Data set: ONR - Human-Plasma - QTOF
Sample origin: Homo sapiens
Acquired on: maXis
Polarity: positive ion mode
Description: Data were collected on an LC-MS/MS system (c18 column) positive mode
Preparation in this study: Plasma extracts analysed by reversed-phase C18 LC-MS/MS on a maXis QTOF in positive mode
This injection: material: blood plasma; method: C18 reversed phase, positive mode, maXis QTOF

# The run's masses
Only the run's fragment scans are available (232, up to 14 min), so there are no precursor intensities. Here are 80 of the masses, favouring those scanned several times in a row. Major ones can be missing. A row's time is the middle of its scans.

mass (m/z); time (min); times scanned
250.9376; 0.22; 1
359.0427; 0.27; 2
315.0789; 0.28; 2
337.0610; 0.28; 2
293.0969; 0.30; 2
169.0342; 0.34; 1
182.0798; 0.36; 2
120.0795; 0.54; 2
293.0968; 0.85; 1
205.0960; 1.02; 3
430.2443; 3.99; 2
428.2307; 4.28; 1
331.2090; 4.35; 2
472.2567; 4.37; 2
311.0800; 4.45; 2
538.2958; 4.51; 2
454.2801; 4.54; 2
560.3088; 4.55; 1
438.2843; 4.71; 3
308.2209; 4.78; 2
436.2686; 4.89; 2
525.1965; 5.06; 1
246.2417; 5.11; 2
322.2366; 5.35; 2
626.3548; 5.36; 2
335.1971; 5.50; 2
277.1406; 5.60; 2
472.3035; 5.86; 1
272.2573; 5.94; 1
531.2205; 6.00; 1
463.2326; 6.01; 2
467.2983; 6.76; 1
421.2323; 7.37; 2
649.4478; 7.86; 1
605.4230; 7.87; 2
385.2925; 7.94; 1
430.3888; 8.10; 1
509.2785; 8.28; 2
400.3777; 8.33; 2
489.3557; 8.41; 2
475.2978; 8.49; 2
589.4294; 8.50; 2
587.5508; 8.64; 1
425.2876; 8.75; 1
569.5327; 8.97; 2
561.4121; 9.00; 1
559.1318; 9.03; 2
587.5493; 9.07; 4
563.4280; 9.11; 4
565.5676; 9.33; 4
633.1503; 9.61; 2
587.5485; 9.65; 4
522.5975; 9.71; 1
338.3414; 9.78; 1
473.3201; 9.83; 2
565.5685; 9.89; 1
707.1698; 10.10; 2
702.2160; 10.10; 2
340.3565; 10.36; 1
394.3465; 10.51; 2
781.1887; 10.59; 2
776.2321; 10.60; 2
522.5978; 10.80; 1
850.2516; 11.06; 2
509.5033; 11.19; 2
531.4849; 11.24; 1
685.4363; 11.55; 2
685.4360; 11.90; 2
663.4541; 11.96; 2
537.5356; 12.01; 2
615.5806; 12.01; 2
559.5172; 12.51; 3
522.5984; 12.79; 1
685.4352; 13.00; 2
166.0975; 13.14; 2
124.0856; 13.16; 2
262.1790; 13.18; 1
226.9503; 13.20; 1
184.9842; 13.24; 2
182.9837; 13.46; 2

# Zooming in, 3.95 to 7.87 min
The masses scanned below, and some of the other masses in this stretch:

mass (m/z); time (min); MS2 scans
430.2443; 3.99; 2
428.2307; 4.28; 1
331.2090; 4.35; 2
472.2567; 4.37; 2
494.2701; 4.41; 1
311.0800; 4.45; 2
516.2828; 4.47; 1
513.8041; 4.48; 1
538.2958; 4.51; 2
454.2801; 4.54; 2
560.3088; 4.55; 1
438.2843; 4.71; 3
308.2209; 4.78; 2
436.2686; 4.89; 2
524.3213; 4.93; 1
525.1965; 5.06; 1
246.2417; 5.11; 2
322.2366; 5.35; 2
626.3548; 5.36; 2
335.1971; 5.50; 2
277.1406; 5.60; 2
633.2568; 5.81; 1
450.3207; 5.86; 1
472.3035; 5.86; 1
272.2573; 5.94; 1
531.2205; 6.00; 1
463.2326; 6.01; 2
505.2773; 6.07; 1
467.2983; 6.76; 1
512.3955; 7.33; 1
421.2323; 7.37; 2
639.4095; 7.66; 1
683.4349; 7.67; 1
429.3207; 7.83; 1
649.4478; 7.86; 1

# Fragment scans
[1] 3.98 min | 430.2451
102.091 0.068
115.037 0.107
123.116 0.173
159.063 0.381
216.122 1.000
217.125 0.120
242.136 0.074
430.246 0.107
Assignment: [M+H]+ of C21H35NO8, probably COC(=O)CCC(=O)OCCN1C(C)(C)CC(OC(=O)CCC(=O)OC)CC1(C)C.
Chance of each structure for C21H35NO8 [M+H]+:
COC(=O)CCC(=O)OCCN1C(C)(C)CC(OC(=O)CCC(=O)OC)CC1(C)C (0.78)
not listed (0.22)
Assigned peaks:
102.091: C5H12NO+
115.037: C5H7O3+ from *C(=O)CCC(=O)OC
123.116: C9H15+
159.063: C7H11O4+ from *CCOC(=O)CCC(=O)OC
216.122: C10H18NO4+
242.136: C12H20NO4+ (C9H16O4 lost)

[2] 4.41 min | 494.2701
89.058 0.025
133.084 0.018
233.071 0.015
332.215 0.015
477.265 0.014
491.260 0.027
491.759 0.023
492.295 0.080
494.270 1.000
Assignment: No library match. No formula scored well. Mass differences fit C6H10O5 to 332.215. Fragments with one fitting formula: 89.058 C4H9O2+.

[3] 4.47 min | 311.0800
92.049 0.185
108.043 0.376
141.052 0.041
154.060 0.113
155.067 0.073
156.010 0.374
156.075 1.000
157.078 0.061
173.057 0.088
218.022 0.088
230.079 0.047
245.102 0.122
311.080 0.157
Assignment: [M+H]+ of C12H14N4O4S, probably Sulfadimethoxine, COc1cc(NS(=O)(=O)c2ccc(N)cc2)nc(OC)n1.
Chance of each structure for C12H14N4O4S [M+H]+:
Sulfadimethoxine, COc1cc(NS(=O)(=O)c2ccc(N)cc2)nc(OC)n1 (0.79)
sulphamoprine, COc1cc(OC)nc(NS(=O)(=O)c2ccc(N)cc2)n1 (0.09)
Sulfadoxine, COc1ncnc(NS(=O)(=O)c2ccc(N)cc2)c1OC (0.05)
not listed (0.07)
Assigned peaks:
92.049: C6H6N+ from *c1ccc(N)cc1
108.043: C6H6NO+
154.060: C6H8N3O2+ from *Nc1cc(OC)nc(OC)n1
156.010: C6H6NO2S+ from *S(=O)(=O)c1ccc(N)cc1
156.075: C6H10N3O2+ from *Nc1cc(OC)nc(OC)n1
218.022: C6H8N3O4S+ from *S(=O)(=O)Nc1cc(OC)nc(OC)n1
245.102: C12H13N4O2+ (H2O2S lost)
311.080: C12H15N4O4S+ (precursor)

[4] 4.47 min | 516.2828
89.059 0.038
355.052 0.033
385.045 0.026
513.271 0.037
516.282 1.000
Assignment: Tentative composition C22H46NO10S+. This scan alone may not settle the call.

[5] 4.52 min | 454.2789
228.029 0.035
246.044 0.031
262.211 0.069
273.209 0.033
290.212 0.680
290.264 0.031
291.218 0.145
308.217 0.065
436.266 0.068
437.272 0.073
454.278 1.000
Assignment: Likely formula C24H39NO7 ([M+H]+, ion C24H40NO7+).
Assigned peaks:
290.212: C18H28NO2+ (C6H12O5 lost)
290.264: C16H36NO3+ (C8H4O4 lost)
436.266: C24H38NO6+ (H2O lost)
454.278: C24H40NO7+ (precursor)

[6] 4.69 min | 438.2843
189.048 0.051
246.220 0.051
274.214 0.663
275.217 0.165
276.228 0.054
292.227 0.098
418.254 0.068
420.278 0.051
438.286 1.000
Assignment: Tentative composition C24H40NO6+.
Assigned peaks:
246.220: C17H28N+ (C7H12O6 lost)
274.214: C18H28NO+ (C6H12O5 lost)
276.228: C18H30NO+ (C6H10O5 lost)
292.227: C18H30NO2+ (C6H10O4 lost)
438.286: C24H40NO6+ (precursor)

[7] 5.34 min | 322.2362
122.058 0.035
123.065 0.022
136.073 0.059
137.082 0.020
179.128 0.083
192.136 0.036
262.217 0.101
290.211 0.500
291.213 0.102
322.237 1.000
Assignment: Tentatively methyl 12-(5-hydroxy-6-methyl-2-pyridinyl)dodecanoate, COC(=O)CCCCCCCCCCCc1ccc(O)c(C)n1 or a related isomer (C19H31NO3, [M+H]+).
Chance of each structure for C19H31NO3 [M+H]+:
methyl 12-(5-hydroxy-6-methyl-2-pyridinyl)dodecanoate, COC(=O)CCCCCCCCCCCc1ccc(O)c(C)n1 (0.27)
not listed (0.73)
Assigned peaks:
122.058: C7H8NO+
136.073: C8H10NO+ (C11H22O2 lost)
192.136: C12H18NO+ (C7H14O2 lost)
262.217: C17H28NO+ (C2H4O2 lost)
290.211: C18H28NO2+ (CH4O lost)
322.237: C19H32NO3+ (precursor)

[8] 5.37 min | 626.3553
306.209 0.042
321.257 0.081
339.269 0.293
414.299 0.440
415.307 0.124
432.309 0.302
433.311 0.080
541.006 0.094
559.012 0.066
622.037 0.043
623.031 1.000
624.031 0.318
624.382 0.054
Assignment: Likely formula C32H51NO11 ([M+H]+, ion C32H52NO11+). Much of the strong signal is not assigned to this ion.

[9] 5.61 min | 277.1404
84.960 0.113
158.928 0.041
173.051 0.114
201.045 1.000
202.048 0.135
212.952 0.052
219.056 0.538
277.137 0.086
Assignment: Composition C14H22NaO4+; not identified further. Another ion of the same compound would help confirm this. Much of the strong signal is not assigned to this ion.

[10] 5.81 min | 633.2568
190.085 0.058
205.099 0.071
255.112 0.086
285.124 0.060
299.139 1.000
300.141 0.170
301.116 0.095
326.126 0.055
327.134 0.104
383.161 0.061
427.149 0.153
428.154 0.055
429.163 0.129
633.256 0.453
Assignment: Tentative composition C33H37N4O9+.
Assigned peaks:
190.085: C11H12NO2+
205.099: C16H13+
255.112: C15H15N2O2+
301.116: C16H17N2O4+
326.126: C21H16N3O+
633.256: C33H37N4O9+ (precursor)

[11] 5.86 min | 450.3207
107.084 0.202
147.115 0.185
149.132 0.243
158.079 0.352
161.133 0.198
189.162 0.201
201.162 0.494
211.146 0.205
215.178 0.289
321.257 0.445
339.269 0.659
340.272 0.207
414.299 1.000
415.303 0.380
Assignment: Level 2: Glycoursodeoxycholic acid | C26H43NO5 | [M+H]+ | C1(O)CCC2(C)C(C1)CC(O)C1C2CCC2(C)C(C(C)CCC(=O)NCC(=O)O)CCC12 Could also be glycodeoxycholic acid (CC(CCC(=O)NCC(=O)O)C1CCC2C3CCC4CC(O)CCC4(C)C3CC(O)C12C).
Assigned peaks:
107.084: C8H11+
147.115: C11H15+
149.132: C11H17+
158.079: C7H12NO3+
161.133: C12H17+
189.162: C14H21+
201.162: C15H21+
211.146: C16H19+
215.178: C16H23+
321.257: C24H33+
339.269: C24H35O+
414.299: C26H40NO3+ (2 H2O lost)

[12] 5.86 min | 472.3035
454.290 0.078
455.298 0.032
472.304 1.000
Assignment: Elutes with scan 11, and the two masses fit one molecule, C26H43NO5, as [M+H]+ there and [M+Na]+ here. So this ion is probably C26H43NNaO5+.
Assigned peaks:
454.290: C26H41NNaO4+ (H2O lost)
472.304: C26H43NNaO5+ (precursor)

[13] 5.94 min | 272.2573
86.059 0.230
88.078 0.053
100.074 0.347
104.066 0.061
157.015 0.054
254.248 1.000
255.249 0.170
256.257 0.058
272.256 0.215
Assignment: Likely formula C16H33NO2 ([M+H]+, ion C16H34NO2+).
Chance of each structure for C16H33NO2 [M+H]+:
CCCCCCCCCCCCN1CCOC(O)C1 (in silico) (0.11)
not listed (0.89)
Assigned peaks:
86.059: C4H8NO+ (C12H26O lost)
100.074: C5H10NO+ (C11H24O lost)
254.248: C16H32NO+ (H2O lost)
272.256: C16H34NO2+ (precursor)

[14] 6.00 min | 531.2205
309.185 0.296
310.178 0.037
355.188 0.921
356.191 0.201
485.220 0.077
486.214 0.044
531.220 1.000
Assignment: Likely formula C26H36O10 ([M+Na]+, ion C26H36NaO10+).

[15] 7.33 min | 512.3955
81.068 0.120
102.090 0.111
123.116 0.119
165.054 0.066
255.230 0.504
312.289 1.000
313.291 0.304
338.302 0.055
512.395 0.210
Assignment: Likely formula C29H53NO6 ([M+H]+, ion C29H54NO6+). This scan alone may not settle the call.
Chance of each structure for C29H53NO6 [M+H]+:
CCCCCCCCCCCCCC(=O)OCCN1C(C)(C)CC(OC(=O)CCC(=O)O)CC1(C)C (in silico) (0.11)
not listed (0.89)
Assigned peaks:
81.068: C6H9+
102.090: C5H12NO+
123.116: C9H15+
165.054: C9H9O3+
255.230: C16H31O2+
312.289: C19H38NO2+
338.302: C21H40NO2+ (C8H14O4 lost)
512.395: C29H54NO6+ (precursor)

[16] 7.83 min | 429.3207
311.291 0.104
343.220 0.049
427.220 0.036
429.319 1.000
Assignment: Tentative composition C24H45O6+. This scan alone may not settle the call.
Assigned peaks:
311.291: C20H39O2+ (C4H6O4 lost)
429.319: C24H45O6+ (precursor)

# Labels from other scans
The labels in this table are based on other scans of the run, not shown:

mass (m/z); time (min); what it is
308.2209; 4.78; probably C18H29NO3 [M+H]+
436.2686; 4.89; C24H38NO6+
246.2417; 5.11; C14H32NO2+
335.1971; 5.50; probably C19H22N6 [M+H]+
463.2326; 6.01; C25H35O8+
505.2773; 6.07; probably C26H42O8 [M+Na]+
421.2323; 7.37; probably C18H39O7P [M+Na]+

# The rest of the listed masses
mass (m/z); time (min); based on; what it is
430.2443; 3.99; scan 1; likely COC(=O)CCC(=O)OCCN1C(C)(C)CC(OC(=O)CCC(=O)OC)CC1(C)C, C21H35NO8 [M+H]+, usually a lab contaminant
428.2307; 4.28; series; probably an ethoxylated polymer, in a series with steps of C2H4O
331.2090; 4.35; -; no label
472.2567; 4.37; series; probably an ethoxylated polymer, in a series with steps of C2H4O
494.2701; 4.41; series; probably an ethoxylated polymer, in a series with steps of C2H4O
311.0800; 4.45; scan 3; likely Sulfadimethoxine, C12H14N4O4S [M+H]+, often an added standard
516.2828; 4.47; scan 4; tentatively C22H46NO10S+, in a PEG-type series, so probably a contaminant
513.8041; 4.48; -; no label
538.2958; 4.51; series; probably an ethoxylated polymer, in a series with steps of C2H4O
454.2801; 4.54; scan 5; probably C24H39NO7 [M+H]+
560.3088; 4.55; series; probably an ethoxylated polymer, in a series with steps of C2H4O
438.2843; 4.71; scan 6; tentatively C24H40NO6+
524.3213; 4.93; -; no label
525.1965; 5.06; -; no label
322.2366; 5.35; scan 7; tentatively methyl 12-(5-hydroxy-6-methyl-2-pyridinyl)dodecanoate or an isomer, C19H31NO3 [M+H]+
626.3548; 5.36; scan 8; probably C32H51NO11 [M+H]+ (the spectrum may be mixed)
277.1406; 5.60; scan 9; probably C14H22NaO4+ (the spectrum may be mixed)
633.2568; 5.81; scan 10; tentatively C33H37N4O9+
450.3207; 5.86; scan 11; putatively Glycoursodeoxycholic acid or an isomer, C26H43NO5 [M+H]+
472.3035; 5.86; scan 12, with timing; probably [M+Na]+ of the molecule that gives 450.3207 (putatively Glycoursodeoxycholic acid or an isomer)
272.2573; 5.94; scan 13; probably C16H33NO2 [M+H]+
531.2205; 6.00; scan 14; probably C26H36O10 [M+Na]+
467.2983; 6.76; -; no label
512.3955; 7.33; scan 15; probably C29H53NO6 [M+H]+
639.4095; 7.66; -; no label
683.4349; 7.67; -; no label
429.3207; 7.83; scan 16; tentatively C24H45O6+
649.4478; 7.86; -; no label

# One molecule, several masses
- At 5.86 min, 2 masses probably come from one molecule, putatively Glycoursodeoxycholic acid or an isomer (C26H43NO5): 450.3207 [M+H]+ and 472.3035 [M+Na]+.